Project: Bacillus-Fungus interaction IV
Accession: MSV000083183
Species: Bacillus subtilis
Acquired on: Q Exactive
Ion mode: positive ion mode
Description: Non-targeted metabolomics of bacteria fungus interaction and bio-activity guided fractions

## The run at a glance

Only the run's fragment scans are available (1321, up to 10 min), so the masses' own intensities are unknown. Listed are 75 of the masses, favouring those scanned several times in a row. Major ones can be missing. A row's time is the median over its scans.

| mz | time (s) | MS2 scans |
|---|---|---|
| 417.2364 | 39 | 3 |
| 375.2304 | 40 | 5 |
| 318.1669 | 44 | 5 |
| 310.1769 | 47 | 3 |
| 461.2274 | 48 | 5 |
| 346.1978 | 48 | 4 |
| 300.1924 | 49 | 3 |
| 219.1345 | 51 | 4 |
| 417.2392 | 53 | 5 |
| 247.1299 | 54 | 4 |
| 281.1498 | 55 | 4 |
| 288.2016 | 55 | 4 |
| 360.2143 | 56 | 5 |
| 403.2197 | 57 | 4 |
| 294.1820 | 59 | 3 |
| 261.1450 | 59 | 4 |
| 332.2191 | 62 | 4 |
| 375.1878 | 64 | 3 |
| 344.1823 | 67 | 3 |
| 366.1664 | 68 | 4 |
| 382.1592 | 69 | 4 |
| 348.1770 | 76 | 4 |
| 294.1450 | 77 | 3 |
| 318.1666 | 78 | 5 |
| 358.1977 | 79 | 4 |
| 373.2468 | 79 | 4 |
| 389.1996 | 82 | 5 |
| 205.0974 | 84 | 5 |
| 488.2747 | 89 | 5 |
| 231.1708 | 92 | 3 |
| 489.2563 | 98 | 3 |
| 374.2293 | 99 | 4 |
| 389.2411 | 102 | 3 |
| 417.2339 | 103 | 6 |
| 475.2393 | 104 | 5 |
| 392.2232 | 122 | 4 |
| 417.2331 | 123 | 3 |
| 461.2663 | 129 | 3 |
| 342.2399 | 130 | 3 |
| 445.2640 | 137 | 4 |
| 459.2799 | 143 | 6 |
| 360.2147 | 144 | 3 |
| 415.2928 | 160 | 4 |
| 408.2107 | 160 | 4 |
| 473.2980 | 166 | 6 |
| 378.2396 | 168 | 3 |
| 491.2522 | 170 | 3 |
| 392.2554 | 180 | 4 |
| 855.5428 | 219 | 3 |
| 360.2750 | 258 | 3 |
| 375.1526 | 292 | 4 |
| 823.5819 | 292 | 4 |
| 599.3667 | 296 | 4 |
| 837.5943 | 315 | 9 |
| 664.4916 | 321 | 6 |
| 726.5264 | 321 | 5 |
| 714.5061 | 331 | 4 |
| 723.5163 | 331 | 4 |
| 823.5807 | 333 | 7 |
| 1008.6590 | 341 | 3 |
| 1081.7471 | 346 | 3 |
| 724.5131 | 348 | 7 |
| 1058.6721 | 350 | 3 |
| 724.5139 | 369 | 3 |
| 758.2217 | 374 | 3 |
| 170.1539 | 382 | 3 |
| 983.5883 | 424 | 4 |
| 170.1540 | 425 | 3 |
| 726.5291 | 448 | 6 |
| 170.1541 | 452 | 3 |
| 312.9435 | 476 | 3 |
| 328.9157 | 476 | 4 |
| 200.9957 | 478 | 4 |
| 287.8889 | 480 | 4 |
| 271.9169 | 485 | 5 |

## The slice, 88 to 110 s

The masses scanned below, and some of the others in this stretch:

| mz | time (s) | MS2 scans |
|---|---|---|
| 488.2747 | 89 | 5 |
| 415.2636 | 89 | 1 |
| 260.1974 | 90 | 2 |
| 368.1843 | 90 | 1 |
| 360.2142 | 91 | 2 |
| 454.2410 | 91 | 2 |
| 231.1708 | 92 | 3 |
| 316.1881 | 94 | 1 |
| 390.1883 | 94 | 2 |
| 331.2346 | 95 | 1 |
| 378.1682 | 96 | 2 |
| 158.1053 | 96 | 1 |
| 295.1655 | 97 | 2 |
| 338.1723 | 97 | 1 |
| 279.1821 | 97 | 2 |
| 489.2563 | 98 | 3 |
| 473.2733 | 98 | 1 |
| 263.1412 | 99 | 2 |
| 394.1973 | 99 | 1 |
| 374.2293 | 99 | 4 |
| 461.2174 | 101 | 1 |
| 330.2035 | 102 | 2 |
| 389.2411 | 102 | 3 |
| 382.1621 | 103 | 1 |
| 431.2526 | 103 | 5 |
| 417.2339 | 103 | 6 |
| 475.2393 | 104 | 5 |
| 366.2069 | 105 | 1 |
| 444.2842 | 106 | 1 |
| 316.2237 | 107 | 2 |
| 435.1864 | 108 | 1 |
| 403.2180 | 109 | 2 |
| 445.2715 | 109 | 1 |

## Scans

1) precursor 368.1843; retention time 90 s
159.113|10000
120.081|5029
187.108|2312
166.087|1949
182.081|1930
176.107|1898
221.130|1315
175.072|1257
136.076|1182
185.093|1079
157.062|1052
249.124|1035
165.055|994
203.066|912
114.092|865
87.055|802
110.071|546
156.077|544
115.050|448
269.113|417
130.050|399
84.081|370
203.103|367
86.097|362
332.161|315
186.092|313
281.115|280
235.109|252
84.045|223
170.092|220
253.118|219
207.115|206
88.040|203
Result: Ion C17H26N3O6+, likely [M+H]+ of C17H25N3O6; structure open. (p = 0.99).
Peak formulas, by exact mass: m/z 87.055 C3H7N2O+; m/z 110.071 C5H8N3+; m/z 114.092 C6H12NO+; m/z 115.050 C4H7N2O2+; m/z 120.081 C8H10N+; m/z 136.076 C8H10NO+; m/z 156.077 C6H10N3O2+; m/z 157.062 C6H9N2O3+; m/z 159.113 C7H15N2O2+; m/z 165.055 C9H9O3+; m/z 166.087 C9H12NO2+; m/z 175.072 C6H11N2O4+; m/z 176.107 C11H14NO+; m/z 182.081 C9H12NO3+; m/z 185.093 C8H13N2O3+; m/z 187.108 C8H15N2O3+; m/z 203.066 C7H11N2O5+; m/z 221.130 C12H17N2O2+; m/z 249.124 C13H17N2O3+; m/z 269.113 C12H17N2O5+ loss of C5H9NO

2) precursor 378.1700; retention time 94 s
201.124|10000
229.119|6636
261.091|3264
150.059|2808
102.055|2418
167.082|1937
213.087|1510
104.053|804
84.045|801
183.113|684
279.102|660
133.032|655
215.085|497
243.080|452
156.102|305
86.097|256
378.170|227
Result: Ion C15H28N3O6S+, likely [M+H]+ of C15H27N3O6S; structure open. (p = 0.96).
Chance of each structure for C15H27N3O6S [M+H]+: Val-Glu-Met, CSCCC(NC(=O)C(CCC(=O)O)NC(=O)C(N)C(C)C)C(=O)O: 44%; Glu-Val-Met, CSCCC(NC(=O)C(NC(=O)C(N)CCC(=O)O)C(C)C)C(=O)O: 3%; other: 53%
Peak formulas, by exact mass: m/z 84.045 C4H6NO+; m/z 102.055 C4H8NO2+; m/z 104.053 C4H10NS+; m/z 133.032 C5H9O2S+; m/z 150.059 C5H12NO2S+; m/z 167.082 C8H11N2O2+; m/z 183.113 C9H15N2O2+; m/z 201.124 C9H17N2O3+; m/z 213.087 C9H13N2O4+; m/z 215.085 C9H15N2O2S+; m/z 229.119 C10H17N2O4+; m/z 243.080 C10H15N2O3S+; m/z 261.091 C10H17N2O4S+; m/z 279.102 C10H19N2O5S+ loss of C5H9NO; m/z 378.170 C15H28N3O6S+ (precursor)

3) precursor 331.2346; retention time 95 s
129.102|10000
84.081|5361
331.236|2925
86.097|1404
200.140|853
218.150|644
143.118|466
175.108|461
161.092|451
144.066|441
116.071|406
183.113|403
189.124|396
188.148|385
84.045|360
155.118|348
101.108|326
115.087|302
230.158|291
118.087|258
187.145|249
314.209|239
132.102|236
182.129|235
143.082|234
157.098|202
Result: Ion C15H31N4O4+, likely [M+H]+ of C15H30N4O4; structure open. (p = 0.95).
Chance of each structure for C15H30N4O4 [M+H]+: Ile-Lys-Ala, CCC(C)C(N)C(=O)NC(CCCCN)C(=O)NC(C)C(=O)O: 10%; Leu-Lys-Ala, CC(C)CC(N)C(=O)NC(CCCCN)C(=O)NC(C)C(=O)O: 3%; other: 87%
Peak formulas, by exact mass: m/z 84.081 C5H10N+; m/z 86.097 C5H12N+; m/z 116.071 C5H10NO2+; m/z 129.102 C6H13N2O+; m/z 143.118 C7H15N2O+; m/z 144.066 C6H10NO3+; m/z 161.092 C6H13N2O3+; m/z 175.108 C7H15N2O3+; m/z 183.113 C9H15N2O2+; m/z 200.140 C9H18N3O2+; m/z 218.150 C9H20N3O3+; m/z 331.236 C15H31N4O4+ (precursor)

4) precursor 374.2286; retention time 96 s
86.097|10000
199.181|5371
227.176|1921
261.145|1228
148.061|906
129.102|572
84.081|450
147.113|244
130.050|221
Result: [M+H]+ of C17H31N3O6; a weak lead is Ile-Ile-Glu, CCC(C)C(N)C(=O)NC(C(=O)NC(CCC(=O)O)C(=O)O)C(C)CC or something close to it. (p = 0.51).
Chance of each structure for C17H31N3O6 [M+H]+: Ile-Ile-Glu, CCC(C)C(N)C(=O)NC(C(=O)NC(CCC(=O)O)C(=O)O)C(C)CC: 17%; Leu-Leu-Glu, CC(C)CC(N)C(=O)NC(CC(C)C)C(=O)NC(CCC(=O)O)C(=O)O: 10%; Ile-Leu-Glu, CCC(C)C(N)C(=O)NC(CC(C)C)C(=O)NC(CCC(=O)O)C(=O)O: 7%; Leu-Ile-Glu, CCC(C)C(NC(=O)C(N)CC(C)C)C(=O)NC(CCC(=O)O)C(=O)O: 5%; other: 61%
Peak formulas, by exact mass: m/z 84.081 C5H10N+; m/z 86.097 C5H12N+; m/z 129.102 C6H13N2O+; m/z 148.061 C5H10NO4+; m/z 199.181 C11H23N2O+; m/z 227.176 C12H23N2O2+; m/z 261.145 C11H21N2O5+

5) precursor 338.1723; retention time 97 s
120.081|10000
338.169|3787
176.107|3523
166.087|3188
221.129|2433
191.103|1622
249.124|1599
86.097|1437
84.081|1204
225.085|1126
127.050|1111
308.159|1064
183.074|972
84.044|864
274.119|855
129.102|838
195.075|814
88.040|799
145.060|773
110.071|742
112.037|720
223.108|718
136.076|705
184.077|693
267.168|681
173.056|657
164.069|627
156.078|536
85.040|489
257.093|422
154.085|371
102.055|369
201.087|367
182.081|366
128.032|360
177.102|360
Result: Ion C16H24N3O5+, likely [M+H]+ of C16H23N3O5; structure open. A better scan would help confirm this. (p = 0.70).
Peak formulas, by exact mass: m/z 84.044 C4H6NO+; m/z 84.081 C5H10N+; m/z 85.040 C3H5N2O+; m/z 86.097 C5H12N+; m/z 88.040 C3H6NO2+; m/z 110.071 C5H8N3+; m/z 120.081 C8H10N+; m/z 127.050 C5H7N2O2+; m/z 129.102 C6H13N2O+; m/z 136.076 C8H10NO+; m/z 145.060 C5H9N2O3+; m/z 156.078 C6H10N3O2+; m/z 166.087 C9H12NO2+; m/z 173.056 C6H9N2O4+; m/z 176.107 C11H14NO+; m/z 184.077 C12H10NO+; m/z 191.103 C7H15N2O4+; m/z 221.129 C12H17N2O2+; m/z 223.108 C11H15N2O3+; m/z 249.124 C13H17N2O3+ loss of C3H7NO2; m/z 257.093 C14H13N2O3+; m/z 274.119 C14H16N3O3+; m/z 308.159 C15H22N3O4+ loss of CH2O; m/z 338.169 C16H24N3O5+ (precursor)

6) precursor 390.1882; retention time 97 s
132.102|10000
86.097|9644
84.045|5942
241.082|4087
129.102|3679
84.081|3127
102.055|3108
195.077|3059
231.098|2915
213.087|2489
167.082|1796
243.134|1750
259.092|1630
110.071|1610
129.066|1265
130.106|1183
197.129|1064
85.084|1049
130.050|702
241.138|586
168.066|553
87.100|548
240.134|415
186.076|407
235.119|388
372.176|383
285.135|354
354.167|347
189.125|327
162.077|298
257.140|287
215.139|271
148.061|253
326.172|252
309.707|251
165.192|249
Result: [M+H]+ of C16H27N3O8; a weak lead is Glu-Glu-Leu, CC(C)CC(NC(=O)C(CCC(=O)O)NC(=O)C(N)CCC(=O)O)C(=O)O or something close to it. (p = 0.51). Class: Polypeptides.
Peak formulas, by exact mass: m/z 84.045 C4H6NO+; m/z 84.081 C5H10N+; m/z 86.097 C5H12N+; m/z 102.055 C4H8NO2+; m/z 110.071 C5H8N3+; m/z 129.066 C5H9N2O2+; m/z 129.102 C6H13N2O+; m/z 130.050 C5H8NO3+; m/z 132.102 C6H14NO2+; m/z 167.082 C8H11N2O2+; m/z 168.066 C8H10NO3+; m/z 186.076 C8H12NO4+; m/z 195.077 C9H11N2O3+; m/z 197.129 C10H17N2O2+; m/z 213.087 C9H13N2O4+; m/z 231.098 C9H15N2O5+; m/z 240.134 C11H18N3O3+; m/z 241.082 C10H13N2O5+; m/z 243.134 C11H19N2O4+; m/z 259.092 C10H15N2O6+

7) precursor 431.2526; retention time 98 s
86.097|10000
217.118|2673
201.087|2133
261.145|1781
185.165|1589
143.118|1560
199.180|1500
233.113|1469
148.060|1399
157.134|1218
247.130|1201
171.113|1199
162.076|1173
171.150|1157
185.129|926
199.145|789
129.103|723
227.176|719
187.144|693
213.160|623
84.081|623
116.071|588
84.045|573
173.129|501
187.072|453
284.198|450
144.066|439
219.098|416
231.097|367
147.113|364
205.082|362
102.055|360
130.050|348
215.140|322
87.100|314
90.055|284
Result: Ion C19H35N4O7+, likely [M+H]+ of C19H34N4O7; structure open. A better scan would help confirm this. (p = 0.88).
Peak formulas, by exact mass: m/z 84.045 C4H6NO+; m/z 84.081 C5H10N+; m/z 86.097 C5H12N+; m/z 116.071 C5H10NO2+; m/z 129.103 C6H13N2O+; m/z 143.118 C7H15N2O+; m/z 144.066 C6H10NO3+; m/z 148.060 C5H10NO4+; m/z 157.134 C8H17N2O+; m/z 162.076 C6H12NO4+; m/z 171.113 C8H15N2O2+; m/z 171.150 C9H19N2O+; m/z 173.129 C8H17N2O2+; m/z 185.129 C9H17N2O2+; m/z 185.165 C10H21N2O+; m/z 187.072 C7H11N2O4+; m/z 187.144 C9H19N2O2+; m/z 199.145 C10H19N2O2+; m/z 199.180 C11H23N2O+; m/z 201.087 C8H13N2O4+; m/z 213.160 C11H21N2O2+; m/z 217.118 C9H17N2O4+; m/z 219.098 C8H15N2O5+; m/z 227.176 C12H23N2O2+; m/z 233.113 C9H17N2O5+; m/z 247.130 C10H19N2O5+; m/z 261.145 C11H21N2O5+; m/z 284.198 C14H26N3O3+

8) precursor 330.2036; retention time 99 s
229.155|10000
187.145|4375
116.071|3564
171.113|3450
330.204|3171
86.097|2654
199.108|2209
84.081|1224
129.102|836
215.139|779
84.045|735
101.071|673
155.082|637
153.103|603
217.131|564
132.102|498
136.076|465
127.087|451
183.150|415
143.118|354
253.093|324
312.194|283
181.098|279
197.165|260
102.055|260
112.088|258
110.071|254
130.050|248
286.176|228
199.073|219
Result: [M+H]+ of C15H27N3O5; a weak lead is Thr-Pro-Ile, CCC(C)C(NC(=O)C1CCCN1C(=O)C(N)C(C)O)C(=O)O or something close to it. (p = 0.52).
Chance of each structure for C15H27N3O5 [M+H]+: Thr-Pro-Ile, CCC(C)C(NC(=O)C1CCCN1C(=O)C(N)C(C)O)C(=O)O: 42%; Thr-Pro-Leu, CC(C)CC(NC(=O)C1CCCN1C(=O)C(N)C(C)O)C(=O)O: 17%; other: 41%
Peak formulas, by exact mass: m/z 84.045 C4H6NO+; m/z 84.081 C5H10N+; m/z 86.097 C5H12N+; m/z 101.071 C4H9N2O+; m/z 116.071 C5H10NO2+; m/z 127.087 C6H11N2O+; m/z 129.102 C6H13N2O+; m/z 132.102 C6H14NO2+; m/z 136.076 C8H10NO+; m/z 153.103 C8H13N2O+; m/z 155.082 C7H11N2O2+; m/z 171.113 C8H15N2O2+; m/z 183.150 C10H19N2O+; m/z 187.145 C9H19N2O2+; m/z 199.108 C9H15N2O3+; m/z 215.139 C10H19N2O3+; m/z 229.155 C11H21N2O3+; m/z 330.204 C15H28N3O5+ (precursor)

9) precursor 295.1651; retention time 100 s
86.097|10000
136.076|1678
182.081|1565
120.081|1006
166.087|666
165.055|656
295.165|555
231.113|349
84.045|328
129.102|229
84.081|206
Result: [M+H]+ of C15H22N2O4; a weak lead is H-Leu-Tyr-OH, CC(C)CC(N)C(=O)NC(Cc1ccc(O)cc1)C(=O)O or something close to it. (p = 0.56). Class: Carboxylic acids and derivatives.
Peak formulas, by exact mass: m/z 86.097 C5H12N+; m/z 120.081 C8H10N+; m/z 136.076 C8H10NO+; m/z 165.055 C9H9O3+; m/z 166.087 C9H12NO2+; m/z 182.081 C9H12NO3+; m/z 295.165 C15H23N2O4+ (precursor)

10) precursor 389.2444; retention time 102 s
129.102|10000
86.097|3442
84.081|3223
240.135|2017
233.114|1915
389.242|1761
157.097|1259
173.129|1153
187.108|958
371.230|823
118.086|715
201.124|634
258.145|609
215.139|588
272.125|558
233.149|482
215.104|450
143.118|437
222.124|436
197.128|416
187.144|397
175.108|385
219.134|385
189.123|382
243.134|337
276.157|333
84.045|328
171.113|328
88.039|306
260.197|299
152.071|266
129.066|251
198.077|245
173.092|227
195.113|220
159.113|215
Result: Formula candidates: C22H33N2O4+, score 0.76. Top candidate: [M+H]+ of C22H32N2O4. Under C22H33N2O4+: assigned product ions: 233.149 C10H21N2O4+, 215.139 C10H19N2O3+, 215.104 C9H15N2O4+, 201.124 C9H17N2O3+, 197.128 C10H17N2O2+, 187.108 C8H15N2O3+, 173.129 C8H17N2O2+, 157.097 C7H13N2O2+, 143.118 C7H15N2O+, 129.102 C6H13N2O+, 118.086 C5H12NO2+, 86.097 C5H12N+, 84.081 C5H10N+.

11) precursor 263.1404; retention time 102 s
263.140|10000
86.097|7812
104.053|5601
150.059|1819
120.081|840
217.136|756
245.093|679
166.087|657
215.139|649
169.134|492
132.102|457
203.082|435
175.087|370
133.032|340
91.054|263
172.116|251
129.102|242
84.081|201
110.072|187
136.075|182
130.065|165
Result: Ion formula C14H19N2O3+; adduct and structure open. Possibly formed in the source. (p = 0.96).
Peak formulas, by exact mass: m/z 86.097 C5H12N+; m/z 120.081 C8H10N+; m/z 132.102 C6H14NO2+; m/z 166.087 C9H12NO2+ loss of C5H7NO; m/z 175.087 C10H11N2O+ loss of C4H8O2; m/z 203.082 C11H11N2O2+ loss of C3H8O; m/z 263.140 C14H19N2O3+ (precursor)

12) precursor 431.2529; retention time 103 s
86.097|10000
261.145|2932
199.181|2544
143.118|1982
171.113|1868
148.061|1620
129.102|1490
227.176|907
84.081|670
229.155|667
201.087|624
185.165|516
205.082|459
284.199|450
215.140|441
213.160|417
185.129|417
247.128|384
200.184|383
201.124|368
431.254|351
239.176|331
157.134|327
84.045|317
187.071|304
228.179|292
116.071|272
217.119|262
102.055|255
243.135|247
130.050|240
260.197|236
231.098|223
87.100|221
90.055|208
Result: Ion C19H35N4O7+, likely [M+H]+ of C19H34N4O7; structure open. (p = 0.81).
Peak formulas, by exact mass: m/z 84.081 C5H10N+; m/z 86.097 C5H12N+; m/z 129.102 C6H13N2O+; m/z 143.118 C7H15N2O+; m/z 148.061 C5H10NO4+; m/z 171.113 C8H15N2O2+; m/z 185.129 C9H17N2O2+; m/z 185.165 C10H21N2O+; m/z 199.181 C11H23N2O+; m/z 201.087 C8H13N2O4+; m/z 205.082 C7H13N2O5+; m/z 213.160 C11H21N2O2+; m/z 215.140 C10H19N2O3+; m/z 227.176 C12H23N2O2+; m/z 229.155 C11H21N2O3+; m/z 261.145 C11H21N2O5+; m/z 431.254 C19H35N4O7+ (precursor)

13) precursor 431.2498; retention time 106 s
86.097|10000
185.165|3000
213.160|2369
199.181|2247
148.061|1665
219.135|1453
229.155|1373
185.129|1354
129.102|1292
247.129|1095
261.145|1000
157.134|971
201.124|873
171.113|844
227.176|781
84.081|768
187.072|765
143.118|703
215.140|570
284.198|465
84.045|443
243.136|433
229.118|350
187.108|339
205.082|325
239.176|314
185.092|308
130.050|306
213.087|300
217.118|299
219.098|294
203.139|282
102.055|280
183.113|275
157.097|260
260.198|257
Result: Ion C19H35N4O7+, likely [M+H]+ of C19H34N4O7; structure open. A better scan would help confirm this. (p = 0.86).
Peak formulas, by exact mass: m/z 84.045 C4H6NO+; m/z 84.081 C5H10N+; m/z 86.097 C5H12N+; m/z 129.102 C6H13N2O+; m/z 143.118 C7H15N2O+; m/z 148.061 C5H10NO4+; m/z 157.134 C8H17N2O+; m/z 171.113 C8H15N2O2+; m/z 185.129 C9H17N2O2+; m/z 185.165 C10H21N2O+; m/z 187.072 C7H11N2O4+; m/z 199.181 C11H23N2O+; m/z 201.124 C9H17N2O3+; m/z 213.160 C11H21N2O2+; m/z 215.140 C10H19N2O3+; m/z 219.135 C9H19N2O4+; m/z 227.176 C12H23N2O2+; m/z 229.155 C11H21N2O3+; m/z 243.136 C11H19N2O4+; m/z 247.129 C10H19N2O5+; m/z 261.145 C11H21N2O5+; m/z 284.198 C14H26N3O3+

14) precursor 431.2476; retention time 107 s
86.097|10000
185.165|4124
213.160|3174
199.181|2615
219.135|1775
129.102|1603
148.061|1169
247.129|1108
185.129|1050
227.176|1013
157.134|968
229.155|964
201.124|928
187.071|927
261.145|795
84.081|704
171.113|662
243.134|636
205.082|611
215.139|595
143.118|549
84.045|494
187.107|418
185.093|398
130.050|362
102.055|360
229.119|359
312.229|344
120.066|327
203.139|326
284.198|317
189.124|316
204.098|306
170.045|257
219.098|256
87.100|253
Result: Ion C19H35N4O7+, likely [M+H]+ of C19H34N4O7; structure open. A better scan would help confirm this. (p = 0.71).
Peak formulas, by exact mass: m/z 84.045 C4H6NO+; m/z 84.081 C5H10N+; m/z 86.097 C5H12N+; m/z 129.102 C6H13N2O+; m/z 143.118 C7H15N2O+; m/z 148.061 C5H10NO4+; m/z 157.134 C8H17N2O+; m/z 171.113 C8H15N2O2+; m/z 185.129 C9H17N2O2+; m/z 185.165 C10H21N2O+; m/z 187.071 C7H11N2O4+; m/z 187.107 C8H15N2O3+; m/z 199.181 C11H23N2O+; m/z 201.124 C9H17N2O3+; m/z 205.082 C7H13N2O5+; m/z 213.160 C11H21N2O2+; m/z 215.139 C10H19N2O3+; m/z 219.135 C9H19N2O4+; m/z 227.176 C12H23N2O2+; m/z 229.155 C11H21N2O3+; m/z 243.134 C11H19N2O4+; m/z 247.129 C10H19N2O5+; m/z 261.145 C11H21N2O5+

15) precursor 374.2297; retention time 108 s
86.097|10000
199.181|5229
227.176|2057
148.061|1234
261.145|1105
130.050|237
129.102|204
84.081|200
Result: [M+H]+ of C17H31N3O6; a weak lead is Ile-Ile-Glu, CCC(C)C(N)C(=O)NC(C(=O)NC(CCC(=O)O)C(=O)O)C(C)CC or something close to it. (p = 0.51).
Chance of each structure for C17H31N3O6 [M+H]+: Ile-Ile-Glu, CCC(C)C(N)C(=O)NC(C(=O)NC(CCC(=O)O)C(=O)O)C(C)CC: 17%; Leu-Leu-Glu, CC(C)CC(N)C(=O)NC(CC(C)C)C(=O)NC(CCC(=O)O)C(=O)O: 10%; Ile-Leu-Glu, CCC(C)C(N)C(=O)NC(CC(C)C)C(=O)NC(CCC(=O)O)C(=O)O: 7%; Leu-Ile-Glu, CCC(C)C(NC(=O)C(N)CC(C)C)C(=O)NC(CCC(=O)O)C(=O)O: 5%; other: 61%
Peak formulas, by exact mass: m/z 86.097 C5H12N+; m/z 148.061 C5H10NO4+; m/z 199.181 C11H23N2O+; m/z 227.176 C12H23N2O2+; m/z 261.145 C11H21N2O5+

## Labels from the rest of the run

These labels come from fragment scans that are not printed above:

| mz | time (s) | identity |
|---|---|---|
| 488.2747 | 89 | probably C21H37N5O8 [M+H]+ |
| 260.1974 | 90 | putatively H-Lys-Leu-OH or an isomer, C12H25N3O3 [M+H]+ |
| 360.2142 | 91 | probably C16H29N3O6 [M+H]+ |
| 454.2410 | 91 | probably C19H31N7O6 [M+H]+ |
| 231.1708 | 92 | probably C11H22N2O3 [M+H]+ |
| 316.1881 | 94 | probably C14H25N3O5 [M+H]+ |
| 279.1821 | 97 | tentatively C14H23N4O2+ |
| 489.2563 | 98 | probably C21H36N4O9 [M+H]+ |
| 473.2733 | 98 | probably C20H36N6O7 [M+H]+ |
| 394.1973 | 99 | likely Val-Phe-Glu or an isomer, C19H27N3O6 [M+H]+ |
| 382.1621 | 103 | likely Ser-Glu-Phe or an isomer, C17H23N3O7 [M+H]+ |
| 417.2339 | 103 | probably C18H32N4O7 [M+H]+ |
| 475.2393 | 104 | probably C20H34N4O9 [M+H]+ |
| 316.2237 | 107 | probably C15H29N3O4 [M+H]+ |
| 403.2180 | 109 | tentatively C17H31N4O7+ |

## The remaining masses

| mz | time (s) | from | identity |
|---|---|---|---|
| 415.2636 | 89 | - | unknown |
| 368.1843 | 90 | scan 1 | probably C17H25N3O6 [M+H]+ |
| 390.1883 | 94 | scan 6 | tentatively Glu-Glu-Leu or an isomer, C16H27N3O8 [M+H]+ |
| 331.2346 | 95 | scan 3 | probably C15H30N4O4 [M+H]+ |
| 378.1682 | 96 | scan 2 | probably C15H27N3O6S [M+H]+ |
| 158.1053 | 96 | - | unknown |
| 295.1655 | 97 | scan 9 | tentatively H-Leu-Tyr-OH or an isomer, C15H22N2O4 [M+H]+ |
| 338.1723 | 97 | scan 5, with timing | probably C16H23N3O5 [M+H]+, though it may just be [M+Na]+ of the molecule that gives 316.1881 (C14H25N3O5) |
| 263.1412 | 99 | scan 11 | probably C14H19N2O3+ |
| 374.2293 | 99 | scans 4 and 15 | tentatively Ile-Ile-Glu or an isomer, C17H31N3O6 [M+H]+ |
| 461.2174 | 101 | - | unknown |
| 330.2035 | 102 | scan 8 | tentatively Thr-Pro-Ile or an isomer, C15H27N3O5 [M+H]+ |
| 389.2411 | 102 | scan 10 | unknown |
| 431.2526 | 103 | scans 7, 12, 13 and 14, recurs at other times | probably C19H34N4O7 [M+H]+ (perhaps background, or a peak's tail) |
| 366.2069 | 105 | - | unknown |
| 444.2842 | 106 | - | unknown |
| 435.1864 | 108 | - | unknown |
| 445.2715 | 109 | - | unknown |